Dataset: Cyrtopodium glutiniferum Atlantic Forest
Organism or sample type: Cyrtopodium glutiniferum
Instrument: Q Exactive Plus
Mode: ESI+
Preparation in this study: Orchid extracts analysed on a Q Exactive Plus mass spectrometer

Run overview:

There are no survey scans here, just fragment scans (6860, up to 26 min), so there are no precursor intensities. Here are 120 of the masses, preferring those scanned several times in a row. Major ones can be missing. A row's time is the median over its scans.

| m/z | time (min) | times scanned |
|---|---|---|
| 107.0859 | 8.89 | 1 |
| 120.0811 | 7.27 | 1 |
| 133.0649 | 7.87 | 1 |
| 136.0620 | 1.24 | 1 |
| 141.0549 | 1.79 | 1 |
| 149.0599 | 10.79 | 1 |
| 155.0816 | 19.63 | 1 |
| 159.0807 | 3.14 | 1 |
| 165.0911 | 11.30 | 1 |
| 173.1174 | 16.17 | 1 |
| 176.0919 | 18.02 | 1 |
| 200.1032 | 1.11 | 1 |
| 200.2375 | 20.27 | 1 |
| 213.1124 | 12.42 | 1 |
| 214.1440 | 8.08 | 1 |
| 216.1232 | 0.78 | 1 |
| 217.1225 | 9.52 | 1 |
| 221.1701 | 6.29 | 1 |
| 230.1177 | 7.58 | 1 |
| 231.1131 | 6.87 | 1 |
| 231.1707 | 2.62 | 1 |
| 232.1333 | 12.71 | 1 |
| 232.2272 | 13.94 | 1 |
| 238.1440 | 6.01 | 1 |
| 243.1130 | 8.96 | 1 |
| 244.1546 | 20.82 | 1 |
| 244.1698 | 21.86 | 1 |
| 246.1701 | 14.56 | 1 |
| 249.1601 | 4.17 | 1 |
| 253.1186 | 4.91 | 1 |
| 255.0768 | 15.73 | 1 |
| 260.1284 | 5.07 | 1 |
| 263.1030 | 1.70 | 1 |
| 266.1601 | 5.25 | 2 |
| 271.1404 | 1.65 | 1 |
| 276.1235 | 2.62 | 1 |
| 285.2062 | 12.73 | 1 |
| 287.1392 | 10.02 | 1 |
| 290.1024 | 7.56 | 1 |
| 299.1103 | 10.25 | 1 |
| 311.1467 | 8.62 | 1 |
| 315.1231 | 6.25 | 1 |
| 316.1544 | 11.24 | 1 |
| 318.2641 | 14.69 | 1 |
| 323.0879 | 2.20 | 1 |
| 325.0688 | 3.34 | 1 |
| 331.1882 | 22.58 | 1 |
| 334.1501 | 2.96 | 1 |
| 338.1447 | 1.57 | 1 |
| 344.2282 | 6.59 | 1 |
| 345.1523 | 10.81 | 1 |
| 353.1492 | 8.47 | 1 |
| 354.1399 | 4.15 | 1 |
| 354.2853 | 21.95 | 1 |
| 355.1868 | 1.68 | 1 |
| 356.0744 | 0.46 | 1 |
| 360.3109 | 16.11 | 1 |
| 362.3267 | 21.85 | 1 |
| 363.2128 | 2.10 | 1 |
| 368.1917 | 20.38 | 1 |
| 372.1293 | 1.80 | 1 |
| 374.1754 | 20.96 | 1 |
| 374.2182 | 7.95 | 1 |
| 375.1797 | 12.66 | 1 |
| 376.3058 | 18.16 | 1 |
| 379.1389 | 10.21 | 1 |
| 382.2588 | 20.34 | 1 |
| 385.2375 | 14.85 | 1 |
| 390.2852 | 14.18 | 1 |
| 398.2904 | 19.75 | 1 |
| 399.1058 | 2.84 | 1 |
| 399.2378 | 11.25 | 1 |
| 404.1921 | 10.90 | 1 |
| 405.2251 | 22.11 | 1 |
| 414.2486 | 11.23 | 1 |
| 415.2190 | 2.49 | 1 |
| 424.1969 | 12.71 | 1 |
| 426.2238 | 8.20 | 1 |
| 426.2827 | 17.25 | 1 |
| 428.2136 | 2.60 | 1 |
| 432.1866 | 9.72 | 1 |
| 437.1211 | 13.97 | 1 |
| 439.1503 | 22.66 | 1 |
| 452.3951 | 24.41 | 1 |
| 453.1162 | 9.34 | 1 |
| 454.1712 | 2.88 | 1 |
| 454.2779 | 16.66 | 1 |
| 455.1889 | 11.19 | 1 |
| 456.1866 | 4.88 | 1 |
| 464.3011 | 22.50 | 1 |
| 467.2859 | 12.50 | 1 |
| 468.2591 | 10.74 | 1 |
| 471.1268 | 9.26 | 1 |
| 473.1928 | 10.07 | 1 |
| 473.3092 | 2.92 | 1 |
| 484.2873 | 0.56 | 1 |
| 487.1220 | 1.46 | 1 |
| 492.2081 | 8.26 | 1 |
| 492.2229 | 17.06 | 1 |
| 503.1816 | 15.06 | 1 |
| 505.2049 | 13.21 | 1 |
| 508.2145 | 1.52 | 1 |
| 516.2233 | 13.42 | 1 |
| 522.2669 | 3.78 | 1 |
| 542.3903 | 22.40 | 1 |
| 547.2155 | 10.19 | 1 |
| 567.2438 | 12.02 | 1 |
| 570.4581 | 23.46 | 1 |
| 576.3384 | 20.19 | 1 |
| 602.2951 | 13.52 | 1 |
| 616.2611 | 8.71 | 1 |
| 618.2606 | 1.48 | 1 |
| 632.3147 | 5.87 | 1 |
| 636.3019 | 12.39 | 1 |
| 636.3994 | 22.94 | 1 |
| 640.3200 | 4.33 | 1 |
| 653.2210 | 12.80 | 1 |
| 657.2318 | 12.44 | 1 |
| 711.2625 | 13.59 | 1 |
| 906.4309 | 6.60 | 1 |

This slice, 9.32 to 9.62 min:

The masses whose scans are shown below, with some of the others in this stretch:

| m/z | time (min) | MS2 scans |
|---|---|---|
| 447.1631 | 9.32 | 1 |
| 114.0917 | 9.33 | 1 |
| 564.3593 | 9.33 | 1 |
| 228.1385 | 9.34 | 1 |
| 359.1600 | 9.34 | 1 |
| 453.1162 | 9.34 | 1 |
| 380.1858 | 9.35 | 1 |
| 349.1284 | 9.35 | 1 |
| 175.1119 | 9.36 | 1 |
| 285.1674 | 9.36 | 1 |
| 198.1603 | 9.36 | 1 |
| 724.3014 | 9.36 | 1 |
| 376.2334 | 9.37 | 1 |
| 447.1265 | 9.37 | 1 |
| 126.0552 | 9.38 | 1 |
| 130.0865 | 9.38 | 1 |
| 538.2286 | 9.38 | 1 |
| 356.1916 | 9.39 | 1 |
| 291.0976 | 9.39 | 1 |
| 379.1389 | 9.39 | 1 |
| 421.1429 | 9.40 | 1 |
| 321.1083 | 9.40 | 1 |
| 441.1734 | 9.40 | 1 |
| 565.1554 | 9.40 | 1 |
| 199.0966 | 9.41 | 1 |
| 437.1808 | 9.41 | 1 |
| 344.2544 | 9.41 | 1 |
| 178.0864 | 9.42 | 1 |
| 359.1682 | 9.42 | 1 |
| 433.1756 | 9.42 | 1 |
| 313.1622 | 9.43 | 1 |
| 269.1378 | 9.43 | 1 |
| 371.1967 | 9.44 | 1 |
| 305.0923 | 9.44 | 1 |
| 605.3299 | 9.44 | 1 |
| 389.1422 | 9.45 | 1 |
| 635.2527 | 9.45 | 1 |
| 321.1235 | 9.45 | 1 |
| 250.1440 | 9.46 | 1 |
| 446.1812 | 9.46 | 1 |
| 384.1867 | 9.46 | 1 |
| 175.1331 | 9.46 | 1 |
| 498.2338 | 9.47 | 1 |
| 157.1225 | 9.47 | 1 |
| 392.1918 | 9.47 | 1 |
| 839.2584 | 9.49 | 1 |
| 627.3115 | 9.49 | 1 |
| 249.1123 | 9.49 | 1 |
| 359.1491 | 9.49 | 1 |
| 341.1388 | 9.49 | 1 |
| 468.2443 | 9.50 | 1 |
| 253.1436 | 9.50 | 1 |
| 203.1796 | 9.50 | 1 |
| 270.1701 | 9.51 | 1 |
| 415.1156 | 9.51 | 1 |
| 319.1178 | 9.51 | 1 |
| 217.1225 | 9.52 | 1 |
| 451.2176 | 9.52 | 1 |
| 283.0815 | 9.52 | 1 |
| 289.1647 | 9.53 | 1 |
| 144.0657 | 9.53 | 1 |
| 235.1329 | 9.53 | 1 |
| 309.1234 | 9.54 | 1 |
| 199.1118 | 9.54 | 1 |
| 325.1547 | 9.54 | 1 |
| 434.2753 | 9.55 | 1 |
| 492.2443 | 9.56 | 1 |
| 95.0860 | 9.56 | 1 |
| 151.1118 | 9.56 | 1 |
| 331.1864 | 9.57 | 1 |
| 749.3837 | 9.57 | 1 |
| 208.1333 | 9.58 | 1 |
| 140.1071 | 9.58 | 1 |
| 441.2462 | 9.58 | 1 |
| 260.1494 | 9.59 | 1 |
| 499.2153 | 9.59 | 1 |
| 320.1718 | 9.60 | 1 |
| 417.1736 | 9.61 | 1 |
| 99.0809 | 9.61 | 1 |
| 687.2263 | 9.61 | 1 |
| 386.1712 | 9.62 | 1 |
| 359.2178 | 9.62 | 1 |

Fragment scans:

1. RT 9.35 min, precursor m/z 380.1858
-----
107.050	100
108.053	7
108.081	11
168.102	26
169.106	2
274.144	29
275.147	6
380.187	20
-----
Ion formula C23H26NO4+; adduct and structure open. Estimated probability 0.94.
Peak assignments:
  380.187 precursor
  274.144 C16H20NO3+
  168.102 C9H14NO2+
  108.081 C7H10N+
  107.050 C7H7O+

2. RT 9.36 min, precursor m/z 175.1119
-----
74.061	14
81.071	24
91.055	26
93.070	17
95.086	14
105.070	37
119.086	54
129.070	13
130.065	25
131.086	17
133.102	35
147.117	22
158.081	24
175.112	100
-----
Level 4: C12H15O+.
Peak assignments:
  175.112 precursor
  147.117 C11H15+
  133.102 C10H13+
  131.086 C10H11+
  129.070 C10H9+
  119.086 C9H11+
  105.070 C8H9+
  95.086 C7H11+
  93.070 C7H9+
  91.055 C7H7+
  81.071 C6H9+

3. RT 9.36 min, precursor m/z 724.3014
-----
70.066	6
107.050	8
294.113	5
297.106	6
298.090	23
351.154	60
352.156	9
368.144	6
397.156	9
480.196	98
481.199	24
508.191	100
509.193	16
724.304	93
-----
Fragments with one fitting formula: 107.050 C7H7O+, 70.066 C4H8N+. No confident formula. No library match.

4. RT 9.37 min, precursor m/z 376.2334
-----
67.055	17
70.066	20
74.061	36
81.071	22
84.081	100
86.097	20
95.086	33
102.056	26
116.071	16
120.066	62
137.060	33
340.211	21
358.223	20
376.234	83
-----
Ion formula C18H34NO7+; adduct and structure open. Estimated probability 0.96.
Peak assignments:
  376.234 precursor
  358.223 C18H32NO6+
  137.060 C8H9O2+
  120.066 C4H10NO3+
  116.071 C5H10NO2+
  102.056 C4H8NO2+
  95.086 C7H11+
  86.097 C5H12N+
  84.081 C5H10N+
  81.071 C6H9+
  74.061 C3H8NO+
  70.066 C4H8N+
  67.055 C5H7+

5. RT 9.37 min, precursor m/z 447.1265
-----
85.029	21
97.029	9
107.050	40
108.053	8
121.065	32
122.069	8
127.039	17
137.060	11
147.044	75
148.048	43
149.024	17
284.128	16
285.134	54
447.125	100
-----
Fragments with one fitting formula: 149.024 C8H5O3+, 127.039 C6H7O3+, 121.065 C8H9O+, 107.050 C7H7O+, 97.029 C5H5O2+, 85.029 C4H5O2+. No confident formula. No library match.

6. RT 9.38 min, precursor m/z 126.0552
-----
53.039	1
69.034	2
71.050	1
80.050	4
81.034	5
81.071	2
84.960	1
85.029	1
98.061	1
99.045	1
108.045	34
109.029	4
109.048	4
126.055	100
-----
Ion formula C6H8NO2+; adduct and structure open. Estimated probability 1.00. Likely class: Phenols.
Peak assignments:
  126.055 precursor
  109.029 C6H5O2+
  108.045 C6H6NO+
  81.034 C5H5O+
  80.050 C5H6N+
  69.034 C4H5O+

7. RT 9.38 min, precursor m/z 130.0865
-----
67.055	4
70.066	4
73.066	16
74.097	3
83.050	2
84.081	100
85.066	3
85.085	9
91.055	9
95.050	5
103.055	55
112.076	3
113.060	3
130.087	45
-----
Likely formula C6H11NO2 ([M+H]+, ion C6H12NO2+). Estimated probability 0.91.
Peak assignments:
  130.087 precursor
  95.050 C6H7O+
  84.081 C5H10N+
  73.066 C4H9O+
  70.066 C4H8N+
  67.055 C5H7+

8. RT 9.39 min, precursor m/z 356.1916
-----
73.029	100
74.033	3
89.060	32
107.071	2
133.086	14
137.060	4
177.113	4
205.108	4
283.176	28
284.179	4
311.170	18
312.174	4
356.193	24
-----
Best ion formula, uncertain: C14H30NO9+. Estimated probability 0.51.
Peak assignments:
  356.193 precursor
  311.170 C13H27O8+
  283.176 C12H27O7+
  205.108 C9H17O5+
  177.113 C8H17O4+
  133.086 C6H13O3+
  89.060 C4H9O2+
  73.029 C3H5O2+
Ranked candidates for C14H26O9 [M+NH4]+:
  O=COCCOCCOCCOCCOCCOCCOC=O (in silico): 0.09
  O=C(O)CCOCCOCCOCCOCCOCCC(=O)O: 0.04
  something else: 0.87

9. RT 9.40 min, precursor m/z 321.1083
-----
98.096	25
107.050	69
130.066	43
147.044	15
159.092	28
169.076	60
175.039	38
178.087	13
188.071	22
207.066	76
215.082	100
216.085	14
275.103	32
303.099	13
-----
Likely formula C15H16N2O6 ([M+H]+, ion C15H17N2O6+). Estimated probability 1.00.
Peak assignments:
  303.099 C15H15N2O5+
  275.103 C14H15N2O4+
  215.082 C12H11N2O2+
  207.066 C11H11O4+
  188.071 C11H10NO2+
  178.087 C10H12NO2+
  175.039 C10H7O3+
  169.076 C11H9N2+
  159.092 C10H11N2+
  147.044 C9H7O2+
  130.066 C9H8N+
  107.050 C7H7O+
  98.096 C6H12N+
Ranked candidates for C15H16N2O6 [M+H]+:
  O=C(O)CC(NC(Cc1c[nH]c2ccccc12)C(=O)O)C(=O)O: 0.14
  O=C(O)CC(O)C(=O)NC(Cc1c[nH]c2ccccc12)C(=O)O (in silico): 0.08
  something else: 0.78

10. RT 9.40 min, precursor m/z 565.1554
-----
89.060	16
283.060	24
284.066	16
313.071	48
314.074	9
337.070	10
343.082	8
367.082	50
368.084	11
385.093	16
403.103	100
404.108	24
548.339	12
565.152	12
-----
Likely formula C26H28O14 ([M+H]+, ion C26H29O14+). Estimated probability 0.99.
Peak assignments:
  565.152 precursor
  403.103 C20H19O9+
  385.093 C20H17O8+
  367.082 C20H15O7+
  313.071 C17H13O6+
  283.060 C16H11O5+
  89.060 C4H9O2+

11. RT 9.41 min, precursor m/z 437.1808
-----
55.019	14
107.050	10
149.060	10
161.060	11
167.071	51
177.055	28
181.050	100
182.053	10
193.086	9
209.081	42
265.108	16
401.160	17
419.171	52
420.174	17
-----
Likely formula C22H28O9 ([M+H]+, ion C22H29O9+). Estimated probability 1.00.
Peak assignments:
  419.171 C22H27O8+
  401.160 C22H25O7+
  265.108 C14H17O5+
  209.081 C11H13O4+
  193.086 C11H13O3+
  181.050 C9H9O4+
  177.055 C10H9O3+
  167.071 C9H11O3+
  161.060 C10H9O2+
  149.060 C9H9O2+
  107.050 C7H7O+
  55.019 C3H3O+
Ranked candidates for C22H28O9 [M+H]+:
  COc1cc(CC(CO)C(CO)C(=O)c2cc(OC)c(O)c(OC)c2)cc(OC)c1O (in silico): 0.14
  COc1cc(C2OC(c3cc(OC)c(O)c(OC)c3)C(CO)C2CO)cc(OC)c1O: 0.06
  something else: 0.80

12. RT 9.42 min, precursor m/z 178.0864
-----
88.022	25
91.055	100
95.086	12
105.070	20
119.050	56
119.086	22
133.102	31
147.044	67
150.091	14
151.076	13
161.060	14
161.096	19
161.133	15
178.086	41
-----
Ion formula C10H12NO2+; adduct and structure open. Estimated probability 0.99.
Peak assignments:
  178.086 precursor
  161.060 C10H9O2+
  151.076 C9H11O2+
  150.091 C9H12NO+
  147.044 C9H7O2+
  119.086 C9H11+
  119.050 C8H7O+
  105.070 C8H9+
  95.086 C7H11+
  91.055 C7H7+
Ranked candidates for C10H13NO3 [M+H-H2O]+:
  Tyrosine methyl ester, COC(=O)C(N)Cc1ccc(O)cc1: 0.04
  N-Methyltyrosine, CNC(Cc1ccc(O)cc1)C(=O)O: 0.04
  N-Acetyldopamine, CC(=O)NCCc1ccc(O)c(O)c1: 0.03
  something else: 0.89

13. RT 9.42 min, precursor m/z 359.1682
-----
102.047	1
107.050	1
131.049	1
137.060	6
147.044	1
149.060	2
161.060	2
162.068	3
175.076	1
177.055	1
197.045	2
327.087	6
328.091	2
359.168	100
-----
Fragments with one fitting formula: 131.049 C9H7O+, 107.050 C7H7O+. No confident formula. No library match.

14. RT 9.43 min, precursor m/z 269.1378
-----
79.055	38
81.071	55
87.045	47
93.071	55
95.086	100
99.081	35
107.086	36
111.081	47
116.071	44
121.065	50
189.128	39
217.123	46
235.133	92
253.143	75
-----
Likely formula C14H20O5 ([M+H]+, ion C14H21O5+). Estimated probability 0.79.
Peak assignments:
  189.128 C13H17O+
  121.065 C8H9O+
  111.081 C7H11O+
  107.086 C8H11+
  99.081 C6H11O+
  95.086 C7H11+
  93.071 C7H9+
  87.045 C4H7O2+
  81.071 C6H9+
  79.055 C6H7+

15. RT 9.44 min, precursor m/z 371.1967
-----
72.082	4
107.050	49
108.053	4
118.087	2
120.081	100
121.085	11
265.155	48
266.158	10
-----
Likely formula C21H26N2O4 ([M+H]+, ion C21H27N2O4+). Estimated probability 1.00. Likely class: Carboxylic acids and derivatives.
Peak assignments:
  265.155 C14H21N2O3+
  120.081 C8H10N+
  107.050 C7H7O+

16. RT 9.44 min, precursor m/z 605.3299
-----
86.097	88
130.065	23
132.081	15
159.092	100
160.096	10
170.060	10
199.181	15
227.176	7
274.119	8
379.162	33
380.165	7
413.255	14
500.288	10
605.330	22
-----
Likely formula C29H44N6O8 ([M+H]+, ion C29H45N6O8+). Estimated probability 1.00. Likely class: Polypeptides.
Peak assignments:
  605.330 precursor
  500.288 C26H38N5O5+
  379.162 C17H23N4O6+
  274.119 C14H16N3O3+
  227.176 C12H23N2O2+
  199.181 C11H23N2O+
  170.060 C11H8NO+
  159.092 C10H11N2+
  132.081 C9H10N+
  130.065 C9H8N+
  86.097 C5H12N+

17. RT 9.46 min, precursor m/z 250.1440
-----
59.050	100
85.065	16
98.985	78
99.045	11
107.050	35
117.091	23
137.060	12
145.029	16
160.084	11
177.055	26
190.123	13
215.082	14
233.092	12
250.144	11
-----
Ion formula C14H20NO3+; adduct and structure open. Estimated probability 0.99.
Peak assignments:
  250.144 precursor
  190.123 C12H16NO+
  177.055 C10H9O3+
  137.060 C8H9O2+
  117.091 C6H13O2+
  107.050 C7H7O+
  99.045 C5H7O2+
  85.065 C5H9O+
  59.050 C3H7O+

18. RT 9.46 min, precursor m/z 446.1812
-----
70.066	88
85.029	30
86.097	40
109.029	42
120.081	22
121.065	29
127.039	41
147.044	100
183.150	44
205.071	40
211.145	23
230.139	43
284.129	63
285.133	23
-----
Likely formula C23H27NO8 ([M+H]+, ion C23H28NO8+). Estimated probability 0.94.
Peak assignments:
  284.129 C17H18NO3+
  230.139 C11H20NO4+
  205.071 C8H13O6+
  147.044 C9H7O2+
  127.039 C6H7O3+
  121.065 C8H9O+
  120.081 C8H10N+
  109.029 C6H5O2+
  86.097 C5H12N+
  85.029 C4H5O2+
  70.066 C4H8N+
Ranked candidates for C23H27NO8 [M+H]+:
  O=C(C=Cc1ccc(O)cc1)NCCc1ccc(OC2OC(CO)C(O)C(O)C2O)cc1: 0.11
  O=C(C=Cc1ccc(OC2OC(CO)C(O)C(O)C2O)cc1)NCCc1ccc(O)cc1: 0.11
  something else: 0.78

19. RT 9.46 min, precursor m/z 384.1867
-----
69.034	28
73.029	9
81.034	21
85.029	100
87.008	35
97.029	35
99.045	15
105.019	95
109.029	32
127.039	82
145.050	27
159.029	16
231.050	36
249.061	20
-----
Likely formula C15H26O10 ([M+NH4]+, ion C15H30NO10+). Estimated probability 0.98.
Peak assignments:
  159.029 C6H7O5+
  145.050 C6H9O4+
  127.039 C6H7O3+
  109.029 C6H5O2+
  105.019 C3H5O4+
  99.045 C5H7O2+
  97.029 C5H5O2+
  87.008 C3H3O3+
  85.029 C4H5O2+
  81.034 C5H5O+
  73.029 C3H5O2+
  69.034 C4H5O+
Ranked candidates for C15H26O10 [M+NH4]+:
  CCCCOCCOC1OC(COC(=O)CC(=O)O)C(O)C(O)C1O (in silico): 0.19
  something else: 0.81

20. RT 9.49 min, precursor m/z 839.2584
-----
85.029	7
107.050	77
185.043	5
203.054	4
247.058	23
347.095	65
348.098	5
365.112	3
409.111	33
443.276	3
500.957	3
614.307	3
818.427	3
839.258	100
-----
Likely formula C36H48O21 ([M+Na]+, ion C36H48NaO21+). Estimated probability 0.96. Likely class: Organooxygen compounds.
Peak assignments:
  839.258 precursor
  409.111 C17H22NaO10+
  347.095 C12H20NaO10+
  247.058 C11H12NaO5+
  203.054 C6H12NaO6+
  185.043 C6H10NaO5+
  107.050 C7H7O+
  85.029 C4H5O2+

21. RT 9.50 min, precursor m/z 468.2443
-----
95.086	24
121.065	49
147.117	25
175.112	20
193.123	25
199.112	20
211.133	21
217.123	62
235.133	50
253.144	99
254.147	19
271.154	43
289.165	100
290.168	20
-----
Likely formula C20H34O11 ([M+NH4]+, ion C20H38NO11+). Estimated probability 0.98.
Peak assignments:
  289.165 C14H25O6+
  271.154 C14H23O5+
  253.144 C14H21O4+
  235.133 C14H19O3+
  217.123 C14H17O2+
  211.133 C12H19O3+
  199.112 C14H15O+
  193.123 C12H17O2+
  175.112 C12H15O+
  147.117 C11H15+
  121.065 C8H9O+
  95.086 C7H11+

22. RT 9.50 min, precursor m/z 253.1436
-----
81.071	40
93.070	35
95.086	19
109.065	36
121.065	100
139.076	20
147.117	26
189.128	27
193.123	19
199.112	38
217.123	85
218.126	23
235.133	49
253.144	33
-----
Ion formula C14H21O4+; adduct and structure open. Estimated probability 1.00.
Peak assignments:
  253.144 precursor
  235.133 C14H19O3+
  217.123 C14H17O2+
  199.112 C14H15O+
  193.123 C12H17O2+
  189.128 C13H17O+
  147.117 C11H15+
  139.076 C8H11O2+
  121.065 C8H9O+
  109.065 C7H9O+
  95.086 C7H11+
  93.070 C7H9+
  81.071 C6H9+

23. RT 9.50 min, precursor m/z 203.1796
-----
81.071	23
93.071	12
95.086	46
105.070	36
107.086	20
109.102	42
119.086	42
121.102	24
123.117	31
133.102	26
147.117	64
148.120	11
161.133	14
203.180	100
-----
Ion formula C15H23+; adduct and structure open. Estimated probability 1.00.
Peak assignments:
  203.180 precursor
  161.133 C12H17+
  147.117 C11H15+
  133.102 C10H13+
  123.117 C9H15+
  121.102 C9H13+
  119.086 C9H11+
  109.102 C8H13+
  107.086 C8H11+
  105.070 C8H9+
  95.086 C7H11+
  93.071 C7H9+
  81.071 C6H9+

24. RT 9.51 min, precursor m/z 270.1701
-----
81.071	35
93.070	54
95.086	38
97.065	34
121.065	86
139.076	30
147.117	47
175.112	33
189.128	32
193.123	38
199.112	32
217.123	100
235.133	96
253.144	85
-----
Ion formula C14H24NO4+; adduct and structure open. Estimated probability 0.99.
Peak assignments:
  253.144 C14H21O4+
  235.133 C14H19O3+
  217.123 C14H17O2+
  199.112 C14H15O+
  193.123 C12H17O2+
  189.128 C13H17O+
  175.112 C12H15O+
  147.117 C11H15+
  139.076 C8H11O2+
  121.065 C8H9O+
  97.065 C6H9O+
  95.086 C7H11+
  93.070 C7H9+
  81.071 C6H9+

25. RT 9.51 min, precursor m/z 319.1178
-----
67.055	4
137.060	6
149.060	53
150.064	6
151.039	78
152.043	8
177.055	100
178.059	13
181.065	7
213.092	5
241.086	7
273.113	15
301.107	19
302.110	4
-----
Likely formula C17H18O6 ([M+H]+, ion C17H19O6+). Estimated probability 0.99.
Peak assignments:
  301.107 C17H17O5+
  273.113 C16H17O4+
  213.092 C14H13O2+
  181.065 C13H9O+
  177.055 C10H9O3+
  151.039 C8H7O3+
  149.060 C9H9O2+
  137.060 C8H9O2+
Ranked candidates for C17H18O6 [M+H]+:
  COc1cc(C(=O)C(CO)c2ccc(O)c(OC)c2)ccc1O: 0.11
  Erone, COc1cc(C(=O)C(CO)Oc2ccccc2OC)ccc1O: 0.11
  COc1ccc(C(=O)C(O)Cc2ccc(O)c(OC)c2)c(O)c1: 0.04
  something else: 0.74

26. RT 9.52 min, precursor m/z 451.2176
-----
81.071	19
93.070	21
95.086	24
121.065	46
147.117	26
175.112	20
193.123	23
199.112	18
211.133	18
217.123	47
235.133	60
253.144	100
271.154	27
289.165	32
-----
Comes out with scan 21, and together they fit one molecule, C20H34O11, as [M+NH4]+ there and [M+H]+ here. That would make the ion C20H35O11+.
Peak assignments:
  289.165 C14H25O6+
  271.154 C14H23O5+
  253.144 C14H21O4+
  235.133 C14H19O3+
  217.123 C14H17O2+
  211.133 C12H19O3+
  199.112 C14H15O+
  193.123 C12H17O2+
  175.112 C12H15O+
  147.117 C11H15+
  121.065 C8H9O+
  95.086 C7H11+
  93.070 C7H9+
  81.071 C6H9+
Ranked candidates for C20H34O11 [M+H]+:
  CC(CC=CCC(C)C(CC(=O)O)OC1OC(CO)C(O)C(O)C1O)C(O)CC(=O)O: 0.24
  something else: 0.76

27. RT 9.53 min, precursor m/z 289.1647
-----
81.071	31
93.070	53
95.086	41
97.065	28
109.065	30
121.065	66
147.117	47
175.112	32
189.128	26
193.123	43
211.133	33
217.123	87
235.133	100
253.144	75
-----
Ion formula C14H25O6+; adduct and structure open. Estimated probability 1.00.
Peak assignments:
  253.144 C14H21O4+
  235.133 C14H19O3+
  217.123 C14H17O2+
  211.133 C12H19O3+
  193.123 C12H17O2+
  189.128 C13H17O+
  175.112 C12H15O+
  147.117 C11H15+
  121.065 C8H9O+
  109.065 C7H9O+
  97.065 C6H9O+
  95.086 C7H11+
  93.070 C7H9+
  81.071 C6H9+

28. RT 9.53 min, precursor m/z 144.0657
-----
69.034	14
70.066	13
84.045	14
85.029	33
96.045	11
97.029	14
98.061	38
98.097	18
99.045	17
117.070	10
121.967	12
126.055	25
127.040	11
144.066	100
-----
Ion formula C6H10NO3+; adduct and structure open. Estimated probability 1.00.
Peak assignments:
  144.066 precursor
  127.040 C6H7O3+
  126.055 C6H8NO2+
  99.045 C5H7O2+
  98.061 C5H8NO+
  97.029 C5H5O2+
  96.045 C5H6NO+
  85.029 C4H5O2+
  84.045 C4H6NO+
  70.066 C4H8N+
  69.034 C4H5O+

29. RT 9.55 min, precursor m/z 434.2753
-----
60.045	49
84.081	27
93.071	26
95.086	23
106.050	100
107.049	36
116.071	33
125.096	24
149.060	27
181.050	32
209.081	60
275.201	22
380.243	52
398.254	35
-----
Likely formula C21H39NO8 ([M+H]+, ion C21H40NO8+). Estimated probability 0.91.
Peak assignments:
  275.201 C18H27O2+
  209.081 C11H13O4+
  181.050 C9H9O4+
  149.060 C9H9O2+
  125.096 C8H13O+
  116.071 C5H10NO2+
  107.049 C7H7O+
  106.050 C3H8NO3+
  95.086 C7H11+
  93.071 C7H9+
  84.081 C5H10N+
  60.045 C2H6NO+

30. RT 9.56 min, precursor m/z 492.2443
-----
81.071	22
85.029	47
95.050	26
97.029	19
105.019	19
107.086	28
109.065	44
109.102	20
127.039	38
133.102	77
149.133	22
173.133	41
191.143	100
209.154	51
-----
Likely formula C22H34O11 ([M+NH4]+, ion C22H38NO11+). Estimated probability 0.99.
Peak assignments:
  209.154 C13H21O2+
  191.143 C13H19O+
  173.133 C13H17+
  149.133 C11H17+
  133.102 C10H13+
  127.039 C6H7O3+
  109.102 C8H13+
  109.065 C7H9O+
  107.086 C8H11+
  105.019 C3H5O4+
  97.029 C5H5O2+
  95.050 C6H7O+
  85.029 C4H5O2+
  81.071 C6H9+

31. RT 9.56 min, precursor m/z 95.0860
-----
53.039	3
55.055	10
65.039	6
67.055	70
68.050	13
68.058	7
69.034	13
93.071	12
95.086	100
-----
Ion formula C7H11+; adduct and structure open. Estimated probability 1.00.
Peak assignments:
  95.086 precursor
  67.055 C5H7+
  65.039 C5H5+
  55.055 C4H7+

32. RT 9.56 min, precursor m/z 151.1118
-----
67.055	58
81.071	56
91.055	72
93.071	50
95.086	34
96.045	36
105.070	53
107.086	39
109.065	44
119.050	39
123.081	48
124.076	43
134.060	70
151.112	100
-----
Ion formula C10H15O+; adduct and structure open. Estimated probability 0.99.
Peak assignments:
  151.112 precursor
  123.081 C8H11O+
  109.065 C7H9O+
  107.086 C8H11+
  105.070 C8H9+
  95.086 C7H11+
  93.071 C7H9+
  91.055 C7H7+
  81.071 C6H9+
  67.055 C5H7+

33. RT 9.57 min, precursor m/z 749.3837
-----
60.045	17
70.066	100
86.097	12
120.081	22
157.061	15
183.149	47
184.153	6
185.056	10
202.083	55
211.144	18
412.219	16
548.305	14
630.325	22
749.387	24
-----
Fragments with one fitting formula: 157.061 C6H9N2O3+, 120.081 C8H10N+, 86.097 C5H12N+, 70.066 C4H8N+. No confident formula. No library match.

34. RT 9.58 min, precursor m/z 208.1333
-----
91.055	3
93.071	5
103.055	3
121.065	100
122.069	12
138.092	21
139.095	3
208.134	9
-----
Ion formula C12H18NO2+; adduct and structure open. Estimated probability 1.00. Likely class: Phenols.
Peak assignments:
  208.134 precursor
  138.092 C8H12NO+
  121.065 C8H9O+
  93.071 C7H9+

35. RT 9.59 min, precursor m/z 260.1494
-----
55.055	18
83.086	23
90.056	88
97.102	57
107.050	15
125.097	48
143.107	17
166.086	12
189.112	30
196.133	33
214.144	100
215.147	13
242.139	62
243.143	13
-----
Likely formula C12H21NO5 ([M+H]+, ion C12H22NO5+). Estimated probability 0.99. Likely class: Carboxylic acids and derivatives.
Peak assignments:
  242.139 C12H20NO4+
  214.144 C11H20NO3+
  196.133 C11H18NO2+
  189.112 C9H17O4+
  166.086 C9H12NO2+
  143.107 C8H15O2+
  125.097 C8H13O+
  107.050 C7H7O+
  97.102 C7H13+
  90.056 C3H8NO2+
  83.086 C6H11+
  55.055 C4H7+
Ranked candidates for C12H21NO5 [M+H]+:
  CC(NC(=O)CCCCCCCC(=O)O)C(=O)O (in silico): 0.20
  something else: 0.80

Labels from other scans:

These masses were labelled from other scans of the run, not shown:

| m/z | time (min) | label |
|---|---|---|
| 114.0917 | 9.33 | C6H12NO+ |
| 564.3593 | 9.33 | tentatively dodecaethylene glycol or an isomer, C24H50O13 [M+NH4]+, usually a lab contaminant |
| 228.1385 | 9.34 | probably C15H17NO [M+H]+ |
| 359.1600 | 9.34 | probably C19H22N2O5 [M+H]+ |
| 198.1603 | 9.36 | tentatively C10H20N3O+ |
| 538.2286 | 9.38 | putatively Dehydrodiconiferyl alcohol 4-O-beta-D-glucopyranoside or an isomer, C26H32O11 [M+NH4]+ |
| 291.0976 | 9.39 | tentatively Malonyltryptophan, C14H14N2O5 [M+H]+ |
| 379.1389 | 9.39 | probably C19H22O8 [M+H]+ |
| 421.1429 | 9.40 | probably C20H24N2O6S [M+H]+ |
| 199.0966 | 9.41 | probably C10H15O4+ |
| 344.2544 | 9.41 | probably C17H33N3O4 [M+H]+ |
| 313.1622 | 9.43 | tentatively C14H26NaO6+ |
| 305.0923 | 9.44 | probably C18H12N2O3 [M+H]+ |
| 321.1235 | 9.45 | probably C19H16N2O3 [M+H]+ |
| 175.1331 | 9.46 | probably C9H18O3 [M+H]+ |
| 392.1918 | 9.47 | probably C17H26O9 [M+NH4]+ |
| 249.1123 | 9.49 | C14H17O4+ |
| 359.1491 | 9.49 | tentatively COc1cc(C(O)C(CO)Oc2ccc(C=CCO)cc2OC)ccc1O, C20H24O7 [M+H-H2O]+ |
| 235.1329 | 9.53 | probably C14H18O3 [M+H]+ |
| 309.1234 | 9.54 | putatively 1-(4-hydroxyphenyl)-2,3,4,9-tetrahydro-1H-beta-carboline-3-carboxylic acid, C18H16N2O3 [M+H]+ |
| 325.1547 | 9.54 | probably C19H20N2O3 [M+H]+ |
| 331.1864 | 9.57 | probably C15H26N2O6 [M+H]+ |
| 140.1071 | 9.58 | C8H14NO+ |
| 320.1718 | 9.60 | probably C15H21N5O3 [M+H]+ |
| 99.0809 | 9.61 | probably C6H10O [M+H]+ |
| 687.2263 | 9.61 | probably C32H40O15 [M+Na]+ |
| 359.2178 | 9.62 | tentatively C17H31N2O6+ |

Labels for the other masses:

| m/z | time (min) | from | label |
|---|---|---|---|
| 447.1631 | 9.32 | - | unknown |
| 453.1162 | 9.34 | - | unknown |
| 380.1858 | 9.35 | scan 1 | C23H26NO4+ |
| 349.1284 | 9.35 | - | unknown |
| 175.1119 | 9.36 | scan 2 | C12H15O+ |
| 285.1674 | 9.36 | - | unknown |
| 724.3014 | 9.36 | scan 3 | unknown |
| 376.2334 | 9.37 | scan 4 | C18H34NO7+ |
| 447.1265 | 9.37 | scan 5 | unknown |
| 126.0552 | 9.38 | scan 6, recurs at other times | C6H8NO2+ (perhaps background, or a peak's tail) |
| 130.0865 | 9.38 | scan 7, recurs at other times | probably C6H11NO2 [M+H]+ (perhaps background, or a peak's tail) |
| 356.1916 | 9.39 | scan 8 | tentatively C14H30NO9+ |
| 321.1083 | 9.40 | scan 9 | probably C15H16N2O6 [M+H]+ |
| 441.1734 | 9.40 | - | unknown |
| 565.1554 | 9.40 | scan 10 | probably C26H28O14 [M+H]+ |
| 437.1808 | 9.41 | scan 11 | probably C22H28O9 [M+H]+ |
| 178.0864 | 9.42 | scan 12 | C10H12NO2+ |
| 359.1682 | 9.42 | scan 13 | unknown |
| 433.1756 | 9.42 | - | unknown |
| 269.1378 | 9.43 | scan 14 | probably C14H20O5 [M+H]+ |
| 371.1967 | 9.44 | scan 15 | probably C21H26N2O4 [M+H]+ |
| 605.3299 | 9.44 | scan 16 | probably C29H44N6O8 [M+H]+ |
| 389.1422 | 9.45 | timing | probably [M+Na]+ of the molecule that gives 384.1867 (C15H26O10) |
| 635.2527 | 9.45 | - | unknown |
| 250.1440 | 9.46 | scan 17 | C14H20NO3+ |
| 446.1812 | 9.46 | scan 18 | probably C23H27NO8 [M+H]+ |
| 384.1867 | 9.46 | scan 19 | probably C15H26O10 [M+NH4]+ |
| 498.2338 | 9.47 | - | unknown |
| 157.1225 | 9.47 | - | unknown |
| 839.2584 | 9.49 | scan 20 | probably C36H48O21 [M+Na]+ |
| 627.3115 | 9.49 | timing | probably [M+Na]+ of the molecule that gives 605.3299 (C29H44N6O8) |
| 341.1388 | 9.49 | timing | probably [M+H-2H2O]+ of the molecule that gives 359.1491 (tentatively COc1cc(C(O)C(CO)Oc2ccc(C=CCO)cc2OC)ccc1O) |
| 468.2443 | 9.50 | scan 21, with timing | probably [M+NH4]+ of the molecule that gives 451.2176 (C20H34O11) |
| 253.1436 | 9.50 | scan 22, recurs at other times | C14H21O4+ (perhaps background, or a peak's tail) |
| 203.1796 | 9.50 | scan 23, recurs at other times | C15H23+ (perhaps background, or a peak's tail) |
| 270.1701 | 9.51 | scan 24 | C14H24NO4+ |
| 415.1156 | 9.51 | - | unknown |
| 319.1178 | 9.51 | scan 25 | probably C17H18O6 [M+H]+ |
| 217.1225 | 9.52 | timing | probably [M+H-H2O]+ of the molecule that gives 235.1329 (C14H18O3) |
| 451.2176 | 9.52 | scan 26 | probably C20H34O11 [M+H]+ |
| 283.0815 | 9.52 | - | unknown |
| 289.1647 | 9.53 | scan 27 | C14H25O6+ |
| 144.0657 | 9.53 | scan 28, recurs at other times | C6H10NO3+ (perhaps background, or a peak's tail) |
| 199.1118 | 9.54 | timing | probably [M+H-2H2O]+ of the molecule that gives 235.1329 (C14H18O3) |
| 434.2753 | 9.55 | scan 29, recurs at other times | probably C21H39NO8 [M+H]+ (perhaps background, or a peak's tail) |
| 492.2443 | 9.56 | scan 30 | probably C22H34O11 [M+NH4]+ |
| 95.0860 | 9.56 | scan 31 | C7H11+ |
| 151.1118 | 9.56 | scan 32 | C10H15O+ |
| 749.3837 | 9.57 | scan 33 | unknown |
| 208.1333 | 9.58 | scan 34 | C12H18NO2+ |
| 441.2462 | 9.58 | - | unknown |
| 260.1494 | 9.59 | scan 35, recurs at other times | probably C12H21NO5 [M+H]+ (perhaps background, or a peak's tail) |
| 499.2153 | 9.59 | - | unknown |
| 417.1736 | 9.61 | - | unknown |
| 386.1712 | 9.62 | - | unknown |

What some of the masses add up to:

- At 9.44 min, 2 masses probably come from one molecule, C29H44N6O8: 605.3299 [M+H]+ and 627.3115 [M+Na]+.
- At 9.46 min, 2 masses probably come from one molecule, C15H26O10: 384.1867 [M+NH4]+ and 389.1422 [M+Na]+.
- At 9.49 min, 2 masses probably come from one molecule, tentatively COc1cc(C(O)C(CO)Oc2ccc(C=CCO)cc2OC)ccc1O (C20H24O7): 359.1491 [M+H-H2O]+ and 341.1388 [M+H-2H2O]+.
- At 9.52 min, 2 masses probably come from one molecule, C20H34O11: 451.2176 [M+H]+ and 468.2443 [M+NH4]+.
- At 9.53 min, 3 masses probably come from one molecule, C14H18O3: 235.1329 [M+H]+, 217.1225 [M+H-H2O]+ and 199.1118 [M+H-2H2O]+.